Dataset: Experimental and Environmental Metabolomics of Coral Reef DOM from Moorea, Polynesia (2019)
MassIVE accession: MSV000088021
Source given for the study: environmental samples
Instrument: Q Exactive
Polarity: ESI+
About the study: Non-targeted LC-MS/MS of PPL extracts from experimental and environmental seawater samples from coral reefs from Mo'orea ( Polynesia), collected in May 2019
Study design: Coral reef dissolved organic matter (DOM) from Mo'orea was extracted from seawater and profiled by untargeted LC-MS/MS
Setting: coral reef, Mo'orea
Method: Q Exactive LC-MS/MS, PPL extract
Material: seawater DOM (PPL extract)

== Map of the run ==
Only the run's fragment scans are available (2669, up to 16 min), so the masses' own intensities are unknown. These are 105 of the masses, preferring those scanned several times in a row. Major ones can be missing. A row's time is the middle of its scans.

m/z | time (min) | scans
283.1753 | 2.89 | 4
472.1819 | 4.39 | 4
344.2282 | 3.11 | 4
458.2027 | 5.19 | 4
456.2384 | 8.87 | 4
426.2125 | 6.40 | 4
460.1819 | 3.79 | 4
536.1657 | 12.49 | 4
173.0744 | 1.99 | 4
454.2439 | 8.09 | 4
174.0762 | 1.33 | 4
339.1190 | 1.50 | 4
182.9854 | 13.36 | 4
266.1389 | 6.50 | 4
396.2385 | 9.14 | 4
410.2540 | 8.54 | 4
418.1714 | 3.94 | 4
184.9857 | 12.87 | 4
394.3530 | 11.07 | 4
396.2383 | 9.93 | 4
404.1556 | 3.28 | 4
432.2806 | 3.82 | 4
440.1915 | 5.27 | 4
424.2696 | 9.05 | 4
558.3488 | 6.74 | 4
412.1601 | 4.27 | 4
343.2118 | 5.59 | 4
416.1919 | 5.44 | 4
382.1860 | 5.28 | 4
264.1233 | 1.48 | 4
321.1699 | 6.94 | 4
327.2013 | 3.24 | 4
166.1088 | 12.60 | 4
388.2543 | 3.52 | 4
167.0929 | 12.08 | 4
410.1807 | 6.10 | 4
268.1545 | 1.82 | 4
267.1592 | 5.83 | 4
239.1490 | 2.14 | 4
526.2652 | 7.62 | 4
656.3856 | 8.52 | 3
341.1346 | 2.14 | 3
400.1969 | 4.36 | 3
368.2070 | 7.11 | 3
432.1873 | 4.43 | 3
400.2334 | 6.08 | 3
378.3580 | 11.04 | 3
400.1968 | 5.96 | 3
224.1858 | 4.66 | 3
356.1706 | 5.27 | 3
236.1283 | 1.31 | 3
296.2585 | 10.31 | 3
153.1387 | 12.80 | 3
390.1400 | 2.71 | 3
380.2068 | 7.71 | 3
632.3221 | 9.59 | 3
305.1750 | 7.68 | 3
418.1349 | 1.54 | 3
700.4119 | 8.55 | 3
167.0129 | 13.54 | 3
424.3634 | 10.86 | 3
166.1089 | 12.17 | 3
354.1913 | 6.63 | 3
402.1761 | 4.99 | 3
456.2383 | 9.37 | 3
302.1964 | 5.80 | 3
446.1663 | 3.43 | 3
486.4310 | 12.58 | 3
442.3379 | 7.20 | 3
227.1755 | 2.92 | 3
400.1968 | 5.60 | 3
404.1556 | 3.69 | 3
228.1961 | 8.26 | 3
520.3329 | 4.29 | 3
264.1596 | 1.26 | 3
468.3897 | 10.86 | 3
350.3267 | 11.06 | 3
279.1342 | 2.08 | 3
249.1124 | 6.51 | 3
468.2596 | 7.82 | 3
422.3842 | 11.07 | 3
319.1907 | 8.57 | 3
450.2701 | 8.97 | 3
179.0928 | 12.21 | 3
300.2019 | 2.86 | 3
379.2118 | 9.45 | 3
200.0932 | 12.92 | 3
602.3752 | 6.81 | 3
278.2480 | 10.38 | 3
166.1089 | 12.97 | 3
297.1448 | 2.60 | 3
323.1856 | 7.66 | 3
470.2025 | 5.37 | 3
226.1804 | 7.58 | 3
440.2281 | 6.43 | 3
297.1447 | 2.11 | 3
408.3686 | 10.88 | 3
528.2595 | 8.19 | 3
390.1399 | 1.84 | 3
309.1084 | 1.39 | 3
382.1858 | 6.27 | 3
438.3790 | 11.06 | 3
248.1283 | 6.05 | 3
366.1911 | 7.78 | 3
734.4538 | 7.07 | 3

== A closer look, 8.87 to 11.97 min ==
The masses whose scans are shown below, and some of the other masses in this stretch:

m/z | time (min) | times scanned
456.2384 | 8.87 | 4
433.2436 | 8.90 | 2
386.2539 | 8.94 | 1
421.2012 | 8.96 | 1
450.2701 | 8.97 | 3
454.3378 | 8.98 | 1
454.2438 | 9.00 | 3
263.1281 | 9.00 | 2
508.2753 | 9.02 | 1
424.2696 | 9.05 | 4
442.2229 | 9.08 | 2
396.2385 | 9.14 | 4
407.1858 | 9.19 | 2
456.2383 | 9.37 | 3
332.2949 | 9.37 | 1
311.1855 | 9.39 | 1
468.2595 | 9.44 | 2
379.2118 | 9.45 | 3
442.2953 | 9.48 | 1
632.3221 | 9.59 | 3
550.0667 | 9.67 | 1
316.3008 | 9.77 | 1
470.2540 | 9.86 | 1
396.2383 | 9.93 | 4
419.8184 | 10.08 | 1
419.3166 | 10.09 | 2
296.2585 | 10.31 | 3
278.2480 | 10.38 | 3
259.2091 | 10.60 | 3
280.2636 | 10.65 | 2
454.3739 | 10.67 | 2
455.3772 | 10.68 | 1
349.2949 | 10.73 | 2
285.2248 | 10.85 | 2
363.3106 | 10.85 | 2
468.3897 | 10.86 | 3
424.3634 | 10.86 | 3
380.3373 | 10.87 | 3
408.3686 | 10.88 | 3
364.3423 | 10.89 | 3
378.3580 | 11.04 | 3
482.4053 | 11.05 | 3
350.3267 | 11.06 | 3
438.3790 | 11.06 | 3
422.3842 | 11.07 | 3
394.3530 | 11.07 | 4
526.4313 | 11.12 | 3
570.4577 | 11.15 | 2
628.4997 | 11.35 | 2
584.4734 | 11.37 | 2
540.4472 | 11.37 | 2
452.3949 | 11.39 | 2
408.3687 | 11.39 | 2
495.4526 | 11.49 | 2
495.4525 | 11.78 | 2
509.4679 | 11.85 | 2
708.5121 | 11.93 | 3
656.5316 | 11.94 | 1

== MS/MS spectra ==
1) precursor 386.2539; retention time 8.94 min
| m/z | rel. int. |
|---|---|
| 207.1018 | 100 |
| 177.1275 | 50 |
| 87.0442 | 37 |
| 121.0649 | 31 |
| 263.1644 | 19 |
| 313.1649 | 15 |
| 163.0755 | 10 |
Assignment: Likely Cc1cc(CCC(=O)OCCOCCOCCO)cc(C(C)(C)C)c1O (C20H32O6, [M+NH4]+). Class: Benzene and substituted derivatives.
Structure candidates for C20H32O6 [M+NH4]+, most likely first:
  Cc1cc(CCC(=O)OCCOCCOCCO)cc(C(C)(C)C)c1O: 0.80
  something else: 0.20
Annotated peaks:
  87.0442 = C4H7O2+
  121.0649 = C8H9O+
  163.0755 = C10H11O2+
  177.1275 = C12H17O+ (piece *Cc1cc(C)c(O)c(C(C)(C)C)c1)
  207.1018 = C12H15O3+
  313.1649 = C16H25O6+ (piece *c1cc(CCC(=O)OCCOCCOCCO)cc(C)c1O)

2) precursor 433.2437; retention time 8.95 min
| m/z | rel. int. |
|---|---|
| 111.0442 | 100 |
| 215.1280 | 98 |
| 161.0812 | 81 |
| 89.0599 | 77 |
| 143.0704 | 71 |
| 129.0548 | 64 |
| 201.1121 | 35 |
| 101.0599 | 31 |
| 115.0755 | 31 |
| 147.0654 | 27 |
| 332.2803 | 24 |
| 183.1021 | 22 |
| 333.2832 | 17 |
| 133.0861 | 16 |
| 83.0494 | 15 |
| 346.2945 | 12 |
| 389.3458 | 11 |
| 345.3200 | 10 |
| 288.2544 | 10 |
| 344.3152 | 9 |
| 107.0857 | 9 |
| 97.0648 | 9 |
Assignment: Ion C21H37O9+, likely [M+H]+ of C21H36O9; structure open.
Annotated peaks:
  83.0494 = C5H7O+
  89.0599 = C4H9O2+
  97.0648 = C6H9O+
  101.0599 = C5H9O2+
  107.0857 = C8H11+
  111.0442 = C6H7O2+
  115.0755 = C6H11O2+
  129.0548 = C6H9O3+
  133.0861 = C6H13O3+
  143.0704 = C7H11O3+
  147.0654 = C6H11O4+
  161.0812 = C7H13O4+
  183.1021 = C10H15O3+
  201.1121 = C10H17O4+
  215.1280 = C11H19O4+

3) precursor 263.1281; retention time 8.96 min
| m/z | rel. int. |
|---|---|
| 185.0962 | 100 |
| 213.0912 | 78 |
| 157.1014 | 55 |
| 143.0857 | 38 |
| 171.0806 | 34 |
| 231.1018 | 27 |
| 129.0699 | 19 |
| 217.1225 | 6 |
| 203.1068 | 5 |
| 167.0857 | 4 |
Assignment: The ion is C15H19O4+.
Annotated peaks:
  129.0699 = C10H9+
  143.0857 = C11H11+
  157.1014 = C12H13+
  167.0857 = C13H11+
  171.0806 = C12H11O+ loss of C3H8O3
  185.0962 = C13H13O+ loss of C2H6O3
  203.1068 = C13H15O2+ loss of C2H4O2
  213.0912 = C14H13O2+
  217.1225 = C14H17O2+ loss of CH2O2
  231.1018 = C14H15O3+ loss of CH4O

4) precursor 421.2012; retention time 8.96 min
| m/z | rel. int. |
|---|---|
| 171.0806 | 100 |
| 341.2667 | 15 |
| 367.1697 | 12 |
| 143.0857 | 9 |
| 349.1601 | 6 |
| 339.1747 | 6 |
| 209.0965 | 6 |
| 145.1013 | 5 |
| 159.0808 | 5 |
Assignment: Tentative composition C26H29O5+.
Annotated peaks:
  143.0857 = C11H11+
  145.1013 = C11H13+
  159.0808 = C11H11O+
  171.0806 = C12H11O+
  209.0965 = C15H13O+
  339.1747 = C25H23O+
  367.1697 = C26H23O2+ loss of 3 H2O

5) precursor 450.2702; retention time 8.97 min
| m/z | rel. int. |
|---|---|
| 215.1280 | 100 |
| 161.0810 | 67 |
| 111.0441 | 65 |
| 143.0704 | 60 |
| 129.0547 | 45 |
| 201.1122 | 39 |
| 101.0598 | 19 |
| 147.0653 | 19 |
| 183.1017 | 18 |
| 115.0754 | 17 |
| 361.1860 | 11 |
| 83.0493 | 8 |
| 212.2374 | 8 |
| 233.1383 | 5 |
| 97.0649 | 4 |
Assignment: Elutes with scan 2, and together they fit one molecule, C21H36O9, as [M+H]+ there and [M+NH4]+ here. The ion is then C21H40NO9+.
Annotated peaks:
  83.0493 = C5H7O+
  97.0649 = C6H9O+
  101.0598 = C5H9O2+
  111.0441 = C6H7O2+
  115.0754 = C6H11O2+
  129.0547 = C6H9O3+
  143.0704 = C7H11O3+
  147.0653 = C6H11O4+
  161.0810 = C7H13O4+
  183.1017 = C10H15O3+
  201.1122 = C10H17O4+
  212.2374 = C14H30N+
  215.1280 = C11H19O4+
  233.1383 = C11H21O5+
  361.1860 = C17H29O8+ loss of C4H11NO

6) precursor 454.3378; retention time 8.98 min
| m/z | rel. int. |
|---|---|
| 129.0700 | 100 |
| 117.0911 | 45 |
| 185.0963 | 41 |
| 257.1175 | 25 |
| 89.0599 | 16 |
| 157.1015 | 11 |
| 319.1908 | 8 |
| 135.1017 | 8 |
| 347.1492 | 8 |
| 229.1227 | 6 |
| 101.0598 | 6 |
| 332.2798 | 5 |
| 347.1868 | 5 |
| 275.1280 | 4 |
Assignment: Tentative composition C22H48NO8+.
Annotated peaks:
  89.0599 = C4H9O2+
  101.0598 = C5H9O2+
  117.0911 = C6H13O2+
  129.0700 = C10H9+
  135.1017 = C6H15O3+
  157.1015 = C12H13+
  185.0963 = C13H13O+
  229.1227 = C15H17O2+
  332.2798 = C18H38NO4+

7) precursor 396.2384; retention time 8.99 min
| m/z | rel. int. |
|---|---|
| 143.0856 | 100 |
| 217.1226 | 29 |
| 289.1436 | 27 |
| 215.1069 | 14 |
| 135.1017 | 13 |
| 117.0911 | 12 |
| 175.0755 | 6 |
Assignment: Ion C21H34NO6+, likely [M+NH4]+ of C21H30O6; structure open.
Annotated peaks:
  117.0911 = C6H13O2+
  135.1017 = C6H15O3+
  143.0856 = C11H11+
  175.0755 = C11H11O2+
  215.1069 = C14H15O2+
  217.1226 = C14H17O2+

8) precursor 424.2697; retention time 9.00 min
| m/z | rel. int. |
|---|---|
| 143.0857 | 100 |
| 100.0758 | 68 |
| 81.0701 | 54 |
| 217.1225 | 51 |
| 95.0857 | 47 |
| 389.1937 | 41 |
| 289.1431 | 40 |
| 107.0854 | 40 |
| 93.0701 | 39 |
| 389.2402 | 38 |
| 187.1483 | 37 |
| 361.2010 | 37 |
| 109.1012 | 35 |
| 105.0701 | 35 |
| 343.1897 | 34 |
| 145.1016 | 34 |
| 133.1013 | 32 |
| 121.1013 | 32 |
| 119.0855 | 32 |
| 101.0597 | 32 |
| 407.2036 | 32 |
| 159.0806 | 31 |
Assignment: The ion is C23H38NO6+.
Annotated peaks:
  81.0701 = C6H9+
  93.0701 = C7H9+
  95.0857 = C7H11+
  101.0597 = C5H9O2+
  105.0701 = C8H9+
  107.0854 = C8H11+
  109.1012 = C8H13+
  119.0855 = C9H11+
  121.1013 = C9H13+
  133.1013 = C10H13+
  143.0857 = C11H11+
  145.1016 = C11H13+
  159.0806 = C11H11O+
  187.1483 = C14H19+
  217.1225 = C14H17O2+
  343.1897 = C21H27O4+
  361.2010 = C21H29O5+

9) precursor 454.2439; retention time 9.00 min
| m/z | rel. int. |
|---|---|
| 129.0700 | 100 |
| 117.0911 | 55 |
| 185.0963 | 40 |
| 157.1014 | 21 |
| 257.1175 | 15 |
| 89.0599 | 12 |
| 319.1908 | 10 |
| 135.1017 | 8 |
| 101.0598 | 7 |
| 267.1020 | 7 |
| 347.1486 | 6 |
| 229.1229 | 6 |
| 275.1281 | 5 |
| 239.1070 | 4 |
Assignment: Ion C23H36NO8+, likely [M+NH4]+ of C23H32O8; structure open.
Annotated peaks:
  89.0599 = C4H9O2+
  101.0598 = C5H9O2+
  117.0911 = C6H13O2+
  129.0700 = C10H9+
  135.1017 = C6H15O3+
  157.1014 = C12H13+
  185.0963 = C13H13O+
  229.1229 = C15H17O2+
  239.1070 = C16H15O2+
  275.1281 = C16H19O4+
  319.1908 = C19H27O4+

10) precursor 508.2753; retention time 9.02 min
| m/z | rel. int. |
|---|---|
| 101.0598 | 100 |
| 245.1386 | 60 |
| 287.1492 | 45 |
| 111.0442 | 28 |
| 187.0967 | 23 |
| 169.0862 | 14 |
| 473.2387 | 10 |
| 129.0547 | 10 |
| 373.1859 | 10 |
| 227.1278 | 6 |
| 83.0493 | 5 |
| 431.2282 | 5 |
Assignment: Ion C23H42NO11+, likely [M+NH4]+ of C23H38O11; structure open.
Annotated peaks:
  83.0493 = C5H7O+
  101.0598 = C5H9O2+
  111.0442 = C6H7O2+
  129.0547 = C6H9O3+
  169.0862 = C9H13O3+
  187.0967 = C9H15O4+
  227.1278 = C12H19O4+
  245.1386 = C12H21O5+
  287.1492 = C14H23O6+
  373.1859 = C18H29O8+
  431.2282 = C21H35O9+ loss of C2H7NO2
  473.2387 = C23H37O10+ loss of H2O + NH3

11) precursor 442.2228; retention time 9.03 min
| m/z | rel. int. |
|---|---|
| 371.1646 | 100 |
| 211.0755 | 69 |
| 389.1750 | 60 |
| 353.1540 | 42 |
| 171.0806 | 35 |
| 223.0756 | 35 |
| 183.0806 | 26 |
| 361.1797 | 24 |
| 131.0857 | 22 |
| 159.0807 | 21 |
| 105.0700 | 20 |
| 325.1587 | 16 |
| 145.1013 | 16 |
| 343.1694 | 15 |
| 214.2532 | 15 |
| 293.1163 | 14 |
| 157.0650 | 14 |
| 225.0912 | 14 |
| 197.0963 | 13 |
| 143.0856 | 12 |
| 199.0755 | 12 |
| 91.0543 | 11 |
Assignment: Ion C25H32NO6+, likely [M+NH4]+ of C25H28O6; structure open.
Annotated peaks:
  91.0543 = C7H7+
  105.0700 = C8H9+
  131.0857 = C10H11+
  143.0856 = C11H11+
  145.1013 = C11H13+
  157.0650 = C11H9O+
  159.0807 = C11H11O+
  171.0806 = C12H11O+
  183.0806 = C13H11O+
  197.0963 = C14H13O+
  199.0755 = C13H11O2+
  211.0755 = C14H11O2+
  223.0756 = C15H11O2+
  225.0912 = C15H13O2+
  325.1587 = C24H21O+
  343.1694 = C24H23O2+
  353.1540 = C25H21O2+
  361.1797 = C24H25O3+
  371.1646 = C25H23O3+
  389.1750 = C25H25O4+ loss of 2 H2O + NH3

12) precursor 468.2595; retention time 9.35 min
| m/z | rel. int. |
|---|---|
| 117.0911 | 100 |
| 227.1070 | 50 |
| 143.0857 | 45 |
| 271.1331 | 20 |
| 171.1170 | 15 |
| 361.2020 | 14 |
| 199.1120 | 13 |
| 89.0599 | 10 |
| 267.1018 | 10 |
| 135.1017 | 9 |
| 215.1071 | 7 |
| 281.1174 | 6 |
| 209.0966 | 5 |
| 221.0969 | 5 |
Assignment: Ion C24H38NO8+, likely [M+NH4]+ of C24H34O8; structure open.
Annotated peaks:
  89.0599 = C4H9O2+
  117.0911 = C6H13O2+
  135.1017 = C6H15O3+
  143.0857 = C11H11+
  171.1170 = C13H15+
  199.1120 = C14H15O+
  209.0966 = C15H13O+
  215.1071 = C14H15O2+
  221.0969 = C16H13O+
  227.1070 = C15H15O2+
  361.2020 = C21H29O5+

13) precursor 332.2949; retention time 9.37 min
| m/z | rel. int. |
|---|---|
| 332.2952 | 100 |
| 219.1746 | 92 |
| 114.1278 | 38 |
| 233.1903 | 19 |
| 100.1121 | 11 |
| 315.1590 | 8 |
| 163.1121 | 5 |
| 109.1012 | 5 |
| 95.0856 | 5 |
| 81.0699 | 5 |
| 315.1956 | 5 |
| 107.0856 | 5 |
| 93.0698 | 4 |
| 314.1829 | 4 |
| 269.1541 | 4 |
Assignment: Ion C22H38NO+, likely [M+H]+ of C22H37NO; structure open. A better scan would help confirm this.
Annotated peaks:
  81.0699 = C6H9+
  93.0698 = C7H9+
  95.0856 = C7H11+
  100.1121 = C6H14N+
  107.0856 = C8H11+
  109.1012 = C8H13+
  114.1278 = C7H16N+
  163.1121 = C11H15O+
  219.1746 = C15H23O+
  233.1903 = C16H25O+ loss of C6H13N
  332.2952 = precursor

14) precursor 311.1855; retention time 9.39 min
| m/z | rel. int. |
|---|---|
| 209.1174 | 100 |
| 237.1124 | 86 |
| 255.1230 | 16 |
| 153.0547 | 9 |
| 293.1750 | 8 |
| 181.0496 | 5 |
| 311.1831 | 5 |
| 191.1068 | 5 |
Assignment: Ion C17H27O5+, likely [M+H]+ of C17H26O5; structure open.
Annotated peaks:
  153.0547 = C8H9O3+
  181.0496 = C9H9O4+
  191.1068 = C12H15O2+
  209.1174 = C12H17O3+
  237.1124 = C13H17O4+ loss of C4H10O
  255.1230 = C13H19O5+ loss of C4H8
  293.1750 = C17H25O4+ loss of H2O
  311.1831 = precursor

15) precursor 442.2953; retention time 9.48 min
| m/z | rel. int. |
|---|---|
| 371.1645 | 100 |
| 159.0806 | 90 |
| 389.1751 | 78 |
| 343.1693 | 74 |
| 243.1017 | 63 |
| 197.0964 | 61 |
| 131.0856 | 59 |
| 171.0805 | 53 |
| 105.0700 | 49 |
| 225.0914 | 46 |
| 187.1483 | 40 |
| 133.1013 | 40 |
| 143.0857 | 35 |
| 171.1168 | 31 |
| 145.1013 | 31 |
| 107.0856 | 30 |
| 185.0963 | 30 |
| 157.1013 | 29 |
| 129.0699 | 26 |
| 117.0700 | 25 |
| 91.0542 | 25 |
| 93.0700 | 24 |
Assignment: The ion is C27H40NO4+. A better scan would help confirm this.
Annotated peaks:
  91.0542 = C7H7+
  93.0700 = C7H9+
  105.0700 = C8H9+
  107.0856 = C8H11+
  117.0700 = C9H9+
  129.0699 = C10H9+
  131.0856 = C10H11+
  133.1013 = C10H13+
  143.0857 = C11H11+
  145.1013 = C11H13+
  157.1013 = C12H13+
  159.0806 = C11H11O+
  171.0805 = C12H11O+
  171.1168 = C13H15+
  185.0963 = C13H13O+
  187.1483 = C14H19+
  197.0964 = C14H13O+
  225.0914 = C15H13O2+
  243.1017 = C15H15O3+

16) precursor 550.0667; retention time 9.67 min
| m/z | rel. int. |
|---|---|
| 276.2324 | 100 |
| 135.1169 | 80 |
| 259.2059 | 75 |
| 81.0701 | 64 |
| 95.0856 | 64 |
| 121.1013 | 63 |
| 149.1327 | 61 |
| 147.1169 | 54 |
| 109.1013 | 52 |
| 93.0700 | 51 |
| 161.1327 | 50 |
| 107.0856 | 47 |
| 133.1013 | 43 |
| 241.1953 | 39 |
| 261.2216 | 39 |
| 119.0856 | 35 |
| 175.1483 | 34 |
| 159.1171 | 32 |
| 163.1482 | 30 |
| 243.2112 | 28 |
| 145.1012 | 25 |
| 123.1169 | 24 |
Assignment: By mass alone: 163.1482 C12H19+, 161.1327 C12H17+, 159.1171 C12H15+, 149.1327 C11H17+, 147.1169 C11H15+, 145.1012 C11H13+, 135.1169 C10H15+, 133.1013 C10H13+, 123.1169 C9H15+, 121.1013 C9H13+, 119.0856 C9H11+, 109.1013 C8H13+, 107.0856 C8H11+, 95.0856 C7H11+, 93.0700 C7H9+, 81.0701 C6H9+.

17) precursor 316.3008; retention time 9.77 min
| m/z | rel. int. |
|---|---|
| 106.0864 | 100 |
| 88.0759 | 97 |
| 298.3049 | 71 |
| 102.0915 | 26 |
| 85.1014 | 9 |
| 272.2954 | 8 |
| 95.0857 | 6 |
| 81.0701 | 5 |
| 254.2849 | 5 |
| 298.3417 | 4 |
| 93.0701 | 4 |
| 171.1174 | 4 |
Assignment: By mass alone: 106.0864 C4H12NO2+, 102.0915 C5H12NO+, 95.0857 C7H11+, 88.0759 C4H10NO+, 85.1014 C6H13+, 81.0701 C6H9+.

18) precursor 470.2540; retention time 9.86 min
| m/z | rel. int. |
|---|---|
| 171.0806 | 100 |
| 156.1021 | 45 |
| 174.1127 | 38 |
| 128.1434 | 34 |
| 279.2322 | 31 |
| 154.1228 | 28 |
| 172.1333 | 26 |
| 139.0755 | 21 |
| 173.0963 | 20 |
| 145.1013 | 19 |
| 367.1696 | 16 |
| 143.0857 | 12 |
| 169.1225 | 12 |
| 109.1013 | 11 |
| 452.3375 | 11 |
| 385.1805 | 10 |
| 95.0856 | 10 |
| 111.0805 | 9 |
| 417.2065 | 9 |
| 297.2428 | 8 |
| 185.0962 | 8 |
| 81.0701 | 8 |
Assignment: Tentative composition C27H36NO6+.
Annotated peaks:
  81.0701 = C6H9+
  95.0856 = C7H11+
  109.1013 = C8H13+
  111.0805 = C7H11O+
  139.0755 = C8H11O2+
  143.0857 = C11H11+
  145.1013 = C11H13+
  154.1228 = C9H16NO+
  156.1021 = C8H14NO2+
  169.1225 = C10H17O2+
  171.0806 = C12H11O+
  172.1333 = C9H18NO2+
  173.0963 = C12H13O+
  174.1127 = C8H16NO3+
  185.0962 = C13H13O+
  279.2322 = C18H31O2+
  367.1696 = C26H23O2+
  385.1805 = C26H25O3+
  417.2065 = C27H29O4+ loss of 2 H2O + NH3

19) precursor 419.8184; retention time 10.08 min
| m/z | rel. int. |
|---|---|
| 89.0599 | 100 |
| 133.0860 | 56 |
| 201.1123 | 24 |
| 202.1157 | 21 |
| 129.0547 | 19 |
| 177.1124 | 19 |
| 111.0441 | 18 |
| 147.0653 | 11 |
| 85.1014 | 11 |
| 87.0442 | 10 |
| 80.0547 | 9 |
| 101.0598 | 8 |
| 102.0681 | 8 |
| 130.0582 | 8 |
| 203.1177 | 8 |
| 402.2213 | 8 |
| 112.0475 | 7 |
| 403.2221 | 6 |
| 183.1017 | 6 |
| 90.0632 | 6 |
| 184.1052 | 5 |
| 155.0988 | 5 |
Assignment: By mass alone: 147.0653 C6H11O4+, 133.0860 C6H13O3+, 129.0547 C6H9O3+, 111.0441 C6H7O2+, 101.0598 C5H9O2+, 89.0599 C4H9O2+, 87.0442 C4H7O2+, 85.1014 C6H13+. Possible markers: 133.0860 (polyethylene glycol unit), 89.0599 (polyethylene glycol unit).

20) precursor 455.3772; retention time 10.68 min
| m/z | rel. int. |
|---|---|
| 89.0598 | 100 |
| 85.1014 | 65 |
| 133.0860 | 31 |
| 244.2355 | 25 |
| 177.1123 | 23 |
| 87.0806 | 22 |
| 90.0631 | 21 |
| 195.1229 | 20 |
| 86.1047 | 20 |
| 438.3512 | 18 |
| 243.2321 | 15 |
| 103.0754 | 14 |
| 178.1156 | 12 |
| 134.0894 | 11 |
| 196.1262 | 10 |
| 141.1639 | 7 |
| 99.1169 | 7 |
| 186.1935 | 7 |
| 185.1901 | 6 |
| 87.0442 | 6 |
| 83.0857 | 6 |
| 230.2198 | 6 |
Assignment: Tentative composition C23H52NO7+. What was isolated is the M+1 isotope of that ion.

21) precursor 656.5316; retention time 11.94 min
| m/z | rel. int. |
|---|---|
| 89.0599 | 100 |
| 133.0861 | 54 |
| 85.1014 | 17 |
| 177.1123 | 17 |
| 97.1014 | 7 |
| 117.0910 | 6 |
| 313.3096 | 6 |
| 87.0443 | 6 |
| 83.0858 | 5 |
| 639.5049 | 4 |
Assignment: Tentatively CCCCCCCCCCCCCCCCOCCOCCOCCOCCOCCOCCOCCOCCOCCO or a related isomer (C34H70O10, [M+NH4]+). Class: Organooxygen compounds.
Annotated peaks:
  83.0858 = C6H11+
  85.1014 = C6H13+
  87.0443 = C4H7O2+
  97.1014 = C7H13+
  117.0910 = C6H13O2+
  313.3096 = C20H41O2+
  639.5049 = C34H71O10+ loss of NH3

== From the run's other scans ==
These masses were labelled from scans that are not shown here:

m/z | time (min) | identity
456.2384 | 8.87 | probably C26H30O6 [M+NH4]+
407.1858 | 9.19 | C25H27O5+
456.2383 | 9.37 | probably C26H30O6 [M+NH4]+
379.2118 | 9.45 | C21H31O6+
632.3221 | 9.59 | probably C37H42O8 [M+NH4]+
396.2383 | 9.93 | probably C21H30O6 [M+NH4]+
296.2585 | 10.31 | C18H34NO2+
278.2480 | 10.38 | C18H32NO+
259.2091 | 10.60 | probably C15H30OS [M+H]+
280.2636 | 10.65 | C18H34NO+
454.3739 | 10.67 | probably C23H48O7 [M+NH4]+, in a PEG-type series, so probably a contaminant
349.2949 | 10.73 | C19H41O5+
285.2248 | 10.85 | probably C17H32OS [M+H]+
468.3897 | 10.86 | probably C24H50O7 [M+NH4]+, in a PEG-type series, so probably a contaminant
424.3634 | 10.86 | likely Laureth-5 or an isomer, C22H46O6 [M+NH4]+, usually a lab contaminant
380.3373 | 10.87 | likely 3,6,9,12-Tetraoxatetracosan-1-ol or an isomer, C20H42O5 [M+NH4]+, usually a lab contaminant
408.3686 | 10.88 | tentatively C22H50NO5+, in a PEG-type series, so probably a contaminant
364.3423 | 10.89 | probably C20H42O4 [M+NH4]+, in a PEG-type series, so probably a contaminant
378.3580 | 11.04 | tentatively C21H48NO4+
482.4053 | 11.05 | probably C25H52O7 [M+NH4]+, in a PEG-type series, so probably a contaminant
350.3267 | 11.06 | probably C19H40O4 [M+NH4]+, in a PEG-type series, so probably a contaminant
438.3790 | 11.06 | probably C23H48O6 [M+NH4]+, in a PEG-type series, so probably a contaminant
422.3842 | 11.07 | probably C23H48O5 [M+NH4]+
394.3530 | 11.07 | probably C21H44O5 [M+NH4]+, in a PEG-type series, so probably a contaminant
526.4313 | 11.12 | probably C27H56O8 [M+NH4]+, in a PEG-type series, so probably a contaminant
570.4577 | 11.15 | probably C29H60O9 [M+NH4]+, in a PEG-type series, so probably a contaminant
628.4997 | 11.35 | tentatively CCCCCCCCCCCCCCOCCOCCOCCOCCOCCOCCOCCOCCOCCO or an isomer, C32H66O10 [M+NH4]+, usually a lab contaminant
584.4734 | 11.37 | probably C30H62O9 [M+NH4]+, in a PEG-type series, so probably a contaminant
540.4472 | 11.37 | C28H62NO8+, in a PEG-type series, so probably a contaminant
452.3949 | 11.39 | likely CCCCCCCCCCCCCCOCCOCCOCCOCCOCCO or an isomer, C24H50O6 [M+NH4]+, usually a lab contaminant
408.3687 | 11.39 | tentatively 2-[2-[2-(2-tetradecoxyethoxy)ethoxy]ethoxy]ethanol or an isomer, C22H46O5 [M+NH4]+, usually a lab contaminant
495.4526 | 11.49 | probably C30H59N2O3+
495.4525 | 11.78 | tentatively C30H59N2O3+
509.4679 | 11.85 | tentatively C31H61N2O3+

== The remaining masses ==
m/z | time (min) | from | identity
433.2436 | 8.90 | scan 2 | probably C21H36O9 [M+H]+
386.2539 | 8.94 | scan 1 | likely Cc1cc(CCC(=O)OCCOCCOCCO)cc(C(C)(C)C)c1O, C20H32O6 [M+NH4]+, usually a lab contaminant
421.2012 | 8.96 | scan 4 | tentatively C26H29O5+
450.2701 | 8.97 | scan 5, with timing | probably [M+NH4]+ of the molecule that gives 433.2436 (C21H36O9)
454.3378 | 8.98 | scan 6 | tentatively C22H48NO8+
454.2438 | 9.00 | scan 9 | probably C23H32O8 [M+NH4]+
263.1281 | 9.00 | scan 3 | C15H19O4+
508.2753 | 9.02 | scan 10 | probably C23H38O11 [M+NH4]+
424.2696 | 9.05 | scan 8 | C23H38NO6+
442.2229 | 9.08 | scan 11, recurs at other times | probably C25H28O6 [M+NH4]+ (perhaps background, or a peak's tail)
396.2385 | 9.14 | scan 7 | probably C21H30O6 [M+NH4]+
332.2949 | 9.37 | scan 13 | probably C22H37NO [M+H]+
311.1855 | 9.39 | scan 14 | probably C17H26O5 [M+H]+
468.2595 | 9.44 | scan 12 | probably C24H34O8 [M+NH4]+
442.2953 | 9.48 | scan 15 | probably C27H40NO4+
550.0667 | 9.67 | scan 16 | unassigned
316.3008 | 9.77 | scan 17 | unassigned
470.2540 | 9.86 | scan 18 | tentatively C27H36NO6+
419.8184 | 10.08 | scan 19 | unassigned
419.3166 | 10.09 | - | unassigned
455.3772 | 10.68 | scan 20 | perhaps an isotope peak of C23H52NO7+
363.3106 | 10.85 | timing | probably [M+H]+ of the molecule that gives 380.3373 (likely 3,6,9,12-Tetraoxatetracosan-1-ol or an isomer), usually a lab contaminant
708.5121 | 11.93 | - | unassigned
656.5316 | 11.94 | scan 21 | tentatively CCCCCCCCCCCCCCCCOCCOCCOCCOCCOCCOCCOCCOCCOCCO or an isomer, C34H70O10 [M+NH4]+, usually a lab contaminant

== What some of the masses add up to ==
- At 8.90 min, 2 masses probably come from one molecule, C21H36O9: 433.2436 [M+H]+ and 450.2701 [M+NH4]+.
- At 10.87 min, 2 masses probably come from one molecule, likely 3,6,9,12-Tetraoxatetracosan-1-ol or an isomer (C20H42O5), usually a lab contaminant: 380.3373 [M+NH4]+ and 363.3106 [M+H]+.